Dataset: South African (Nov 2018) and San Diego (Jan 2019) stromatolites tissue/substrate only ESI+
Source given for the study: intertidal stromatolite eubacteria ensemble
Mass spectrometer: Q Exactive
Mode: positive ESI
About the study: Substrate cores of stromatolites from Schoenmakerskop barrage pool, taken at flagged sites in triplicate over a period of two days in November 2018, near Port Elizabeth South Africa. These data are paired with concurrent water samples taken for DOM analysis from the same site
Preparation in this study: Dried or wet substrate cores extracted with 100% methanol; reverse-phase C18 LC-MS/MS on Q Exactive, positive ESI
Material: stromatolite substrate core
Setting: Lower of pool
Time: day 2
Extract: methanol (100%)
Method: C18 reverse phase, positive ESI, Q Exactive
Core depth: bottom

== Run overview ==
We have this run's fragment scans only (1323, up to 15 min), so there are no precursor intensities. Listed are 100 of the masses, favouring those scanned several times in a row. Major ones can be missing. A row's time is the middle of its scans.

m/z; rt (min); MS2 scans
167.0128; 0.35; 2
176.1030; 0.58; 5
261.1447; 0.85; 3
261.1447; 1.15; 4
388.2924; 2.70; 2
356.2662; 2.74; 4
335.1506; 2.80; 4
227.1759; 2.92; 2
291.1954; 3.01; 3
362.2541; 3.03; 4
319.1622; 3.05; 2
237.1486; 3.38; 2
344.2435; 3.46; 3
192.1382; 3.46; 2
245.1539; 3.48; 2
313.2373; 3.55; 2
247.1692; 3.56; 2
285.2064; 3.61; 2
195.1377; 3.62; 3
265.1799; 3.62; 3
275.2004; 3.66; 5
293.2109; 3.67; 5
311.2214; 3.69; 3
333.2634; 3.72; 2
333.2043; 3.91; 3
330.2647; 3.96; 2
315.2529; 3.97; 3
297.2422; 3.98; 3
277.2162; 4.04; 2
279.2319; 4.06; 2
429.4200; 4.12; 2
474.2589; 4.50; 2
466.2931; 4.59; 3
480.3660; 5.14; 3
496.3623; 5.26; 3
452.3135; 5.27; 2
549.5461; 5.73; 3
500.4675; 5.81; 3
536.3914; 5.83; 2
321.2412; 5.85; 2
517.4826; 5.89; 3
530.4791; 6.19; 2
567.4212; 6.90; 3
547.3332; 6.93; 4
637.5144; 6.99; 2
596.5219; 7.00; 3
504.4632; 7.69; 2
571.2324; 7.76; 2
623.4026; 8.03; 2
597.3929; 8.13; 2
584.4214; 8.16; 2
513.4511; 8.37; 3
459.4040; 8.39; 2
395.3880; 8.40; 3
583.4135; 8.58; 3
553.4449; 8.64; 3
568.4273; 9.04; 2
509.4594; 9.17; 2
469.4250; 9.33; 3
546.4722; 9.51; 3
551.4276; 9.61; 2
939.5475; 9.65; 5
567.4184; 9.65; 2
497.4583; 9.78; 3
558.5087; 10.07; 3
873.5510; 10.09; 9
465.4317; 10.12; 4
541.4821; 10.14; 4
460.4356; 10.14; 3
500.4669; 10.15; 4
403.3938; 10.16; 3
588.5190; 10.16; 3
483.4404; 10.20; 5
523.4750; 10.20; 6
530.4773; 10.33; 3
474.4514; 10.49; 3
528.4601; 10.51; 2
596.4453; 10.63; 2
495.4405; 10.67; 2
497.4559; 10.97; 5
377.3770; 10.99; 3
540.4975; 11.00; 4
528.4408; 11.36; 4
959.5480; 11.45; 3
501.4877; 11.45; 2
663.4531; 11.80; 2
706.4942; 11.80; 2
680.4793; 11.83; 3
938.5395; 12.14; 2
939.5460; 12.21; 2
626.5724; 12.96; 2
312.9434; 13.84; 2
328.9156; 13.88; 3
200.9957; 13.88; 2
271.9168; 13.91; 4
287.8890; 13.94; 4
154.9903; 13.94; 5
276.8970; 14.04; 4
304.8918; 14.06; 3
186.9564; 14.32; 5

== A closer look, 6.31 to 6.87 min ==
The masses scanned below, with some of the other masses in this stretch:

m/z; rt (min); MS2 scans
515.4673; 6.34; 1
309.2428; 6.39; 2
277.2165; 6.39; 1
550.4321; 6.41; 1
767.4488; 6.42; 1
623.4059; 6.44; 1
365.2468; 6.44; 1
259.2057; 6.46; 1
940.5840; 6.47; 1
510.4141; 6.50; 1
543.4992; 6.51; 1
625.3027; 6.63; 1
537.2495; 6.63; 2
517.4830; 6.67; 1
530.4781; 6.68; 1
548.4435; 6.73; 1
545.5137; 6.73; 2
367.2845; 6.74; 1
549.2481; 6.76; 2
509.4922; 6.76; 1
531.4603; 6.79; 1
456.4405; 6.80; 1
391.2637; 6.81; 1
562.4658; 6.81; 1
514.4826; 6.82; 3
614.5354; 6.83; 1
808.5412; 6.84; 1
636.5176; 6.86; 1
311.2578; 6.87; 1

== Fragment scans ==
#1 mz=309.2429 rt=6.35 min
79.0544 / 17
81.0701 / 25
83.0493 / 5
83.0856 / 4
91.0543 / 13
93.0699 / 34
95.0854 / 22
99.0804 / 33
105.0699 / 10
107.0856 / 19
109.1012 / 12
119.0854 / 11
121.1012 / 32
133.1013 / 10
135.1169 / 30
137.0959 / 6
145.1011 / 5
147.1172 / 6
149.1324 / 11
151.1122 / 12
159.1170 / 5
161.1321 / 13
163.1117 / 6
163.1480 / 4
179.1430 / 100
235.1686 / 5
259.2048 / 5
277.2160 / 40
Tentatively the lipid FA 18:3;O methyl ester (C19H32O3, [M+H]+).
Annotated peaks: 277.2160: C18H29O2+; 259.2048: C18H27O+; 235.1686: C15H23O2+; 179.1430: C12H19O+; 163.1480: C12H19+; 163.1117: C11H15O+; 161.1321: C12H17+; 159.1170: C12H15+; 151.1122: C10H15O+; 149.1324: C11H17+; 147.1172: C11H15+; 145.1011: C11H13+; 137.0959: C9H13O+; 135.1169: C10H15+; 133.1013: C10H13+; 119.0854: C9H11+; 109.1012: C8H13+; 107.0856: C8H11+; 105.0699: C8H9+; 99.0804: C6H11O+; 95.0854: C7H11+; 93.0699: C7H9+; 91.0543: C7H7+; 83.0856: C6H11+; 83.0493: C5H7O+; 81.0701: C6H9+; 79.0544: C6H7+

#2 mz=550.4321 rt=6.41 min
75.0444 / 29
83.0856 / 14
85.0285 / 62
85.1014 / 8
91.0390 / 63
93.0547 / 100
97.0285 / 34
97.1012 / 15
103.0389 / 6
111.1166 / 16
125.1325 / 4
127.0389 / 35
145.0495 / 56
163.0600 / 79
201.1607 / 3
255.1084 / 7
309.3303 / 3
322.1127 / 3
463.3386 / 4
Ion C29H60NO8+, likely [M+NH4]+ of C29H56O8; structure open.
Annotated peaks: 255.1084: C9H19O8+; 163.0600: C6H11O5+; 145.0495: C6H9O4+; 127.0389: C6H7O3+; 125.1325: C9H17+; 111.1166: C8H15+; 103.0389: C4H7O3+; 97.1012: C7H13+; 97.0285: C5H5O2+; 93.0547: C3H9O3+; 91.0390: C3H7O3+; 85.1014: C6H13+; 85.0285: C4H5O2+; 83.0856: C6H11+; 75.0444: C3H7O2+
Possible structures for C29H56O8 [M+NH4]+ (probability): 16% CC(=CCOCC(O)COC1OC(CO)C(O)C(O)C1O)CCCC(C)CCCC(C)CCCC(C)C (in silico); 4% CC(=CCOCC(CO)OC1OC(CO)C(O)C(O)C1O)CCCC(C)CCCC(C)CCCC(C)C (in silico); 80% not listed

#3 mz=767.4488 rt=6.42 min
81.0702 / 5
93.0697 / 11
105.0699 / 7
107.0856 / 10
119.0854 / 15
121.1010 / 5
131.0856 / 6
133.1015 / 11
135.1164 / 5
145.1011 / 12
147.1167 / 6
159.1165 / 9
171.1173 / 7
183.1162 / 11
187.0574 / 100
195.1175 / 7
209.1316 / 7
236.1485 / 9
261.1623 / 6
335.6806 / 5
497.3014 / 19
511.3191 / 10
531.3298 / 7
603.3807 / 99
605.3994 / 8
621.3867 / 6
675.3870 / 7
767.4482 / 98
Ion C46H64NaO8+, likely [M+Na]+ of C46H64O8; structure open.
Annotated peaks: 767.4482: C46H64NaO8+ (precursor); 605.3994: C42H53O3+; 603.3807: C40H52NaO3+; 497.3014: C32H42NaO3+; 209.1316: C16H17+; 195.1175: C15H15+; 187.0574: C6H12NaO5+; 183.1162: C14H15+; 171.1173: C13H15+; 159.1165: C12H15+; 147.1167: C11H15+; 145.1011: C11H13+; 135.1164: C10H15+; 133.1015: C10H13+; 131.0856: C10H11+; 119.0854: C9H11+; 107.0856: C8H11+; 105.0699: C8H9+; 93.0697: C7H9+; 81.0702: C6H9+

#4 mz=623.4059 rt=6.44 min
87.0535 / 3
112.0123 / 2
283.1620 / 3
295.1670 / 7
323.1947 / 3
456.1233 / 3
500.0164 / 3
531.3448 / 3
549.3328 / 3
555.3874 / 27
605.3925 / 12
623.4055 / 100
Best ion formula, uncertain: C40H56NaO4+. A better scan would help confirm this.

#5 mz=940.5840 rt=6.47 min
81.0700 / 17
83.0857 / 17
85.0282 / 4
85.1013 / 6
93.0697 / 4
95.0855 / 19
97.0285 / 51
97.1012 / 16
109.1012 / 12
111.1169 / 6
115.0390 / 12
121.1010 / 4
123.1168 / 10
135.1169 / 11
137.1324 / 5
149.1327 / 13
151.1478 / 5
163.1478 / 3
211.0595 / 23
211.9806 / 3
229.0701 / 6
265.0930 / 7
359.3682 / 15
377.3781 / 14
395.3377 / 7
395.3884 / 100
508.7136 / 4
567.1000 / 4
By mass alone: 149.1327 C11H17+, 135.1169 C10H15+, 123.1168 C9H15+, 115.0390 C5H7O3+, 111.1169 C8H15+, 109.1012 C8H13+, 97.1012 C7H13+, 97.0285 C5H5O2+, 95.0855 C7H11+, 85.1013 C6H13+, 83.0857 C6H11+, 81.0700 C6H9+.

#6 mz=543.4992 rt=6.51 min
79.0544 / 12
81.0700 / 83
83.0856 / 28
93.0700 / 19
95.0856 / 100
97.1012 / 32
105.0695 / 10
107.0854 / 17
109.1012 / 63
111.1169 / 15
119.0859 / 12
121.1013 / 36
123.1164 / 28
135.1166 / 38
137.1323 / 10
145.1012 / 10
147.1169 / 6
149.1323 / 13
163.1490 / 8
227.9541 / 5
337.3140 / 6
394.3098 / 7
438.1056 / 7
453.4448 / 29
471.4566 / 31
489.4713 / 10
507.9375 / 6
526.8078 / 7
Ion C33H67O5+, likely [M+H]+ of C33H66O5; structure open.
Annotated peaks: 471.4566: C33H59O+; 453.4448: C33H57+; 163.1490: C12H19+; 149.1323: C11H17+; 147.1169: C11H15+; 145.1012: C11H13+; 137.1323: C10H17+; 135.1166: C10H15+; 123.1164: C9H15+; 119.0859: C9H11+; 111.1169: C8H15+; 109.1012: C8H13+; 107.0854: C8H11+; 105.0695: C8H9+; 97.1012: C7H13+; 95.0856: C7H11+; 93.0700: C7H9+; 83.0856: C6H11+; 81.0700: C6H9+; 79.0544: C6H7+
Possible structures for C33H66O5 [M+H]+ (probability): 20% 2-[2,2,3,3-tetrakis(2-hydroxyethyl)cyclotricosyl]ethanol, OCCC1CCCCCCCCCCCCCCCCCCCCC(CCO)(CCO)C1(CCO)CCO; 10% cyclotritriacontane-1,1,2,2,3-pentol, OC1CCCCCCCCCCCCCCCCCCCCCCCCCCCCCCC(O)(O)C1(O)O; 7% [2,2,3,3-tetrakis(hydroxymethyl)cyclooctacosyl]methanol, OCC1CCCCCCCCCCCCCCCCCCCCCCCCCC(CO)(CO)C1(CO)CO; 63% not listed

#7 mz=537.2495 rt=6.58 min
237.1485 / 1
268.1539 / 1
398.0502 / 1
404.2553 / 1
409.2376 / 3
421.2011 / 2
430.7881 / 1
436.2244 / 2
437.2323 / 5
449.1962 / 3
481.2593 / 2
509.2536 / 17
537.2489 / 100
Best ion formula, uncertain: C32H33N4O4+.
Annotated peaks: 537.2489: C32H33N4O4+ (precursor); 509.2536: C31H33N4O3+; 481.2593: C30H33N4O2+; 449.1962: C28H25N4O2+; 437.2323: C28H29N4O+; 421.2011: C27H25N4O+; 268.1539: C14H22NO4+; 237.1485: C14H21O3+

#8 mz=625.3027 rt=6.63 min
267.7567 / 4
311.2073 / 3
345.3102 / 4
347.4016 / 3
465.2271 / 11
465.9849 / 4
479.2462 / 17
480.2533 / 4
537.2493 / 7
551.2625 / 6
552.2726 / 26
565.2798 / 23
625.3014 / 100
Ion C36H41N4O6+, likely [M+H]+ of C36H40N4O6; structure open.
Annotated peaks: 625.3014: C36H41N4O6+ (precursor); 565.2798: C34H37N4O4+; 537.2493: C32H33N4O4+; 480.2533: C32H34NO3+; 311.2073: C15H27N4O3+
Possible structures for C36H40N4O6 [M+H]+ (probability): 10% COC(=O)CCC1=C(C)c2cc3[nH]c(cc3C)cc3[nH]c(cc4nc(cc1n2)C(CCC(=O)OC)=C4C)c(CCC(=O)OC)c3C; 3% COC(=O)CCC1=C(C)c2cc3[nH]c(cc4[nH]c(cc5nc(cc1n2)C(CCC(=O)OC)=C5C)c(=C(C)O)c4C)c(=C(C)O)c3C; 87% not listed

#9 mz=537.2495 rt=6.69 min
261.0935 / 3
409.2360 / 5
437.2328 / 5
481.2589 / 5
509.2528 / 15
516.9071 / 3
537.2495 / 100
Best ion formula, uncertain: C32H33N4O4+.
Annotated peaks: 537.2495: C32H33N4O4+ (precursor); 509.2528: C31H33N4O3+; 481.2589: C30H33N4O2+; 437.2328: C28H29N4O+

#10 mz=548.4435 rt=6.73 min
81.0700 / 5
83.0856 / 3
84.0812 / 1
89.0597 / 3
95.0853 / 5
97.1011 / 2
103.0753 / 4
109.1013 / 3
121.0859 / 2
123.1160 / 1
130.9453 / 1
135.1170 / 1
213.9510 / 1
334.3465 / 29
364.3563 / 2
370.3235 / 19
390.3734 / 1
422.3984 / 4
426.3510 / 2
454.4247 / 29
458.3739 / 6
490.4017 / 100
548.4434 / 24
Tentative formulas, best first: C30H63NO5P+, score 0.74. If right, neutral C30H62NO5P, [M+H]+. If C30H63NO5P+: assigned product ions: 490.4017 C27H57NO4P+, 458.3739 C26H53NO3P+, 334.3465 C23H44N+, 103.0753 C5H11O2+, 95.0853 C7H11+, 81.0700 C6H9+.

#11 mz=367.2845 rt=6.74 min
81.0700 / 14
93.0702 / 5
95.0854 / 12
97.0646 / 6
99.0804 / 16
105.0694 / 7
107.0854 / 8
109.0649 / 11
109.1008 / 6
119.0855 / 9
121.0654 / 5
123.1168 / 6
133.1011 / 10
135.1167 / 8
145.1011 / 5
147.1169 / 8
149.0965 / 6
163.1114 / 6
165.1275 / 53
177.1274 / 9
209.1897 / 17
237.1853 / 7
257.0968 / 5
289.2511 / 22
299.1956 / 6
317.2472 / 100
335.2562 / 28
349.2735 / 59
The ion is C22H39O4+.
Annotated peaks: 349.2735: C22H37O3+; 317.2472: C21H33O2+; 237.1853: C15H25O2+; 209.1897: C14H25O+; 177.1274: C12H17O+; 165.1275: C11H17O+; 163.1114: C11H15O+; 149.0965: C10H13O+; 147.1169: C11H15+; 145.1011: C11H13+; 135.1167: C10H15+; 133.1011: C10H13+; 123.1168: C9H15+; 121.0654: C8H9O+; 119.0855: C9H11+; 109.1008: C8H13+; 109.0649: C7H9O+; 107.0854: C8H11+; 105.0694: C8H9+; 99.0804: C6H11O+; 97.0646: C6H9O+; 95.0854: C7H11+; 93.0702: C7H9+; 81.0700: C6H9+

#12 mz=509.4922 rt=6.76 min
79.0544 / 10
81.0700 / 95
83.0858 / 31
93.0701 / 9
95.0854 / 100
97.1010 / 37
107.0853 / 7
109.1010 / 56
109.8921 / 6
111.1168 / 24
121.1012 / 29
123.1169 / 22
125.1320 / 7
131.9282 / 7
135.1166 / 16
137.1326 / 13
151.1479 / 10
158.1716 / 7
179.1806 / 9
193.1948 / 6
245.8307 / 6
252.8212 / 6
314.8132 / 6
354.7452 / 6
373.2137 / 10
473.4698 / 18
Best ion formula, uncertain: C33H65O3+.
Annotated peaks: 473.4698: C33H61O+; 193.1948: C14H25+; 151.1479: C11H19+; 137.1326: C10H17+; 135.1166: C10H15+; 125.1320: C9H17+; 123.1169: C9H15+; 111.1168: C8H15+; 109.1010: C8H13+; 107.0853: C8H11+; 97.1010: C7H13+; 95.0854: C7H11+; 93.0701: C7H9+; 83.0858: C6H11+; 81.0700: C6H9+; 79.0544: C6H7+

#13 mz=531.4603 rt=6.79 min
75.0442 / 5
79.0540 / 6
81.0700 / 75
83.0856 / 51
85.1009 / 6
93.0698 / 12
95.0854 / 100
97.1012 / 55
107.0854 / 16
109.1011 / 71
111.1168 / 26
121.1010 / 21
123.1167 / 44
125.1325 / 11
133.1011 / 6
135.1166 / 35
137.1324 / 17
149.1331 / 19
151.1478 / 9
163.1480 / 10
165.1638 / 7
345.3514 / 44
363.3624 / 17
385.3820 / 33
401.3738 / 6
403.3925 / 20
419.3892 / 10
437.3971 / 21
Ion C31H63O6+, likely [M+H]+ of C31H62O6; structure open.
Annotated peaks: 419.3892: C28H51O2+; 403.3925: C28H51O+; 385.3820: C28H49+; 165.1638: C12H21+; 163.1480: C12H19+; 151.1478: C11H19+; 149.1331: C11H17+; 137.1324: C10H17+; 135.1166: C10H15+; 133.1011: C10H13+; 125.1325: C9H17+; 123.1167: C9H15+; 111.1168: C8H15+; 109.1011: C8H13+; 107.0854: C8H11+; 97.1012: C7H13+; 95.0854: C7H11+; 93.0698: C7H9+; 85.1009: C6H13+; 83.0856: C6H11+; 81.0700: C6H9+; 79.0540: C6H7+; 75.0442: C3H7O2+
Possible structures for C31H62O6 [M+H]+ (probability): 10% 2-[1,2,2,3,3-pentakis(2-hydroxyethyl)cyclononadecyl]ethanol, OCCC1(CCO)CCCCCCCCCCCCCCCCC(CCO)(CCO)C1(CCO)CCO; 9% [1,2,2,3,3-pentakis(hydroxymethyl)cyclopentacosyl]methanol, OCC1(CO)CCCCCCCCCCCCCCCCCCCCCCC(CO)(CO)C1(CO)CO; 81% not listed

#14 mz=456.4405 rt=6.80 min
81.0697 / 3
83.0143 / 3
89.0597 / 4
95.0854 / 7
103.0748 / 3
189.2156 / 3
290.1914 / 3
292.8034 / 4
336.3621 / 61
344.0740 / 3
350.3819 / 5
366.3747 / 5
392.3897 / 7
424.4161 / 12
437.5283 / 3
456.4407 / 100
Best ion formula, uncertain: C28H58NO3+.
Annotated peaks: 456.4407: C28H58NO3+ (precursor); 424.4161: C27H54NO2+; 392.3897: C26H50NO+; 336.3621: C23H46N+; 103.0748: C5H11O2+; 95.0854: C7H11+; 81.0697: C6H9+

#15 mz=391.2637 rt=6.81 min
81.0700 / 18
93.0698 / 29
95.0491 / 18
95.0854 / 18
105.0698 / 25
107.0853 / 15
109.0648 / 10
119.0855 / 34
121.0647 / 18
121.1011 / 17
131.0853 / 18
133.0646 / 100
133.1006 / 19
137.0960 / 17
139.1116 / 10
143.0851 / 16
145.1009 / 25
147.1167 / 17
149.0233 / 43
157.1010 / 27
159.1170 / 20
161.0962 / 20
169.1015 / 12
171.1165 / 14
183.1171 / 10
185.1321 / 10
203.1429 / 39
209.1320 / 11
Best ion formula, uncertain: C27H35O2+.
Annotated peaks: 209.1320: C16H17+; 203.1429: C14H19O+; 185.1321: C14H17+; 183.1171: C14H15+; 171.1165: C13H15+; 169.1015: C13H13+; 161.0962: C11H13O+; 159.1170: C12H15+; 157.1010: C12H13+; 147.1167: C11H15+; 145.1009: C11H13+; 143.0851: C11H11+; 139.1116: C9H15O+; 137.0960: C9H13O+; 133.1006: C10H13+; 133.0646: C9H9O+; 131.0853: C10H11+; 121.0647: C8H9O+; 119.0855: C9H11+; 109.0648: C7H9O+; 107.0853: C8H11+; 105.0698: C8H9+; 95.0854: C7H11+; 95.0491: C6H7O+; 93.0698: C7H9+; 81.0700: C6H9+
Possible structures for C27H34O2 [M+H]+ (probability): 21% CC(C=CC=O)=CC=CC=C(C)C=CC=C(C)C=CC1=C(C)C(=O)CCC1(C)C (in silico); 79% not listed

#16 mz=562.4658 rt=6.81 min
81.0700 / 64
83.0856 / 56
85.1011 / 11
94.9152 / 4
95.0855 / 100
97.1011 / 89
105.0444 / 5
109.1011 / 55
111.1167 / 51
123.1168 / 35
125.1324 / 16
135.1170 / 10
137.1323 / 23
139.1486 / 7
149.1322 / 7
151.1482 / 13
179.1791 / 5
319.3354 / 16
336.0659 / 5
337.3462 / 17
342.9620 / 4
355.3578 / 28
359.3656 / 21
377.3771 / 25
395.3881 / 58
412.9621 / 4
Tentative formulas, best first: C35H64NO2S+, score 0.82; C31H64NO7+, score 0.18. If right, neutral C35H63NO2S, [M+H]+. If C35H64NO2S+: fragments: 395.3881 C26H51O2+, 377.3771 C26H49O+, 355.3578 C23H47O2+, 337.3462 C23H45O+, 319.3354 C23H43+, 179.1791 C13H23+, 151.1482 C11H19+, 149.1322 C11H17+, 139.1486 C10H19+, 137.1323 C10H17+, 135.1170 C10H15+, 125.1324 C9H17+, 123.1168 C9H15+, 111.1167 C8H15+, 109.1011 C8H13+, 97.1011 C7H13+, 95.0855 C7H11+, 85.1011 C6H13+, 83.0856 C6H11+, 81.0700 C6H9+.

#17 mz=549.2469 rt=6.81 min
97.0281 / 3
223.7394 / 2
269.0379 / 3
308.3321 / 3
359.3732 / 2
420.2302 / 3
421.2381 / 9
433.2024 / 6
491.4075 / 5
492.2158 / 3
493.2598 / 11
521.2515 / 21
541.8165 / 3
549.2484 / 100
Mass differences fit CO to 521.2515. By mass alone: 97.0281 C5H5O2+. Tentative formulas, best first: C32H37O8+, score 0.22.

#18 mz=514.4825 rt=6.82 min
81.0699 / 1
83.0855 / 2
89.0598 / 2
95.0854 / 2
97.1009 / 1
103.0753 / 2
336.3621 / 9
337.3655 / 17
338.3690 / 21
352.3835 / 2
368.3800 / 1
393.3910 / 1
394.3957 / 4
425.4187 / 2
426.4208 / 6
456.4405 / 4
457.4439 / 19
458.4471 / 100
Best ion formula, uncertain: C31H64NO4+. A better scan would help confirm this. Much of the strong signal is not assigned to this ion.

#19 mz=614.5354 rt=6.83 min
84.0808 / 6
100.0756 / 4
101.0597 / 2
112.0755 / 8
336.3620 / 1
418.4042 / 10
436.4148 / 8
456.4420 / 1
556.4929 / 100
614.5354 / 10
Precursor ion composition C36H72NO6+; no structure assigned.
Annotated peaks: 614.5354: C36H72NO6+ (precursor); 556.4929: C33H66NO5+; 436.4148: C28H54NO2+

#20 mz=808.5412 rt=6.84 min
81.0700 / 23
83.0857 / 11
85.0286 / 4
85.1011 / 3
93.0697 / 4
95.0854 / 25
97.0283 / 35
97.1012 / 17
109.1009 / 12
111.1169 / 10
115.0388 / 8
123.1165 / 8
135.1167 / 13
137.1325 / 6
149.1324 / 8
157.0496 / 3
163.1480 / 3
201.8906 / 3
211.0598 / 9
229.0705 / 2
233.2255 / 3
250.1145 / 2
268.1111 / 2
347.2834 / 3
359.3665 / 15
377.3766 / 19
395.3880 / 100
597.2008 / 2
By mass alone: 149.1324 C11H17+, 137.1325 C10H17+, 135.1167 C10H15+, 123.1165 C9H15+, 115.0388 C5H7O3+, 111.1169 C8H15+, 109.1009 C8H13+, 97.1012 C7H13+, 97.0283 C5H5O2+, 95.0854 C7H11+, 83.0857 C6H11+, 81.0700 C6H9+.

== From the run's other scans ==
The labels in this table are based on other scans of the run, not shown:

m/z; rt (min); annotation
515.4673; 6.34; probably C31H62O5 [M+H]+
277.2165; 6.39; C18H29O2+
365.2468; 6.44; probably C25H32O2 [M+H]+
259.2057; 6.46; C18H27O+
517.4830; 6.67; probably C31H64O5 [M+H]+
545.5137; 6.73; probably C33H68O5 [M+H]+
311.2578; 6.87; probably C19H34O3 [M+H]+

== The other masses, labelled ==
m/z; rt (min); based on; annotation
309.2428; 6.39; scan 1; tentatively FA 18:3;O methyl ester, C19H32O3 [M+H]+
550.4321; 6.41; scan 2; probably C29H56O8 [M+NH4]+
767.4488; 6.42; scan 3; probably C46H64O8 [M+Na]+
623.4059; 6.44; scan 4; tentatively C40H56NaO4+
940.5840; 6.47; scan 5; not assigned
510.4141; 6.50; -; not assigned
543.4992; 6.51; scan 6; probably C33H66O5 [M+H]+
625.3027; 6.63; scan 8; probably C36H40N4O6 [M+H]+
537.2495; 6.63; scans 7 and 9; tentatively C32H33N4O4+
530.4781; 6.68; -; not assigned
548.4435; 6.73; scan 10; not assigned
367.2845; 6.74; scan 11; C22H39O4+
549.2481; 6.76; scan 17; not assigned
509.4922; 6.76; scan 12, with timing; probably [M+H-2H2O]+ of the molecule that gives 545.5137 (C33H68O5)
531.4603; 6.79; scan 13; probably C31H62O6 [M+H]+
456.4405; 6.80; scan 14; tentatively C28H58NO3+
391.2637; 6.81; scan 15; tentatively C27H35O2+
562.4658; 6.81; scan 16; not assigned
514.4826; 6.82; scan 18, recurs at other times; tentatively C31H64NO4+ (the spectrum may be mixed) (perhaps background, or a peak's tail)
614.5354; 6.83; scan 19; C36H72NO6+
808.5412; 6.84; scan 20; not assigned
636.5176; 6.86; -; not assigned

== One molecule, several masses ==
- At 6.73 min, 2 masses probably come from one molecule, C33H68O5: 545.5137 [M+H]+ and 509.4922 [M+H-2H2O]+.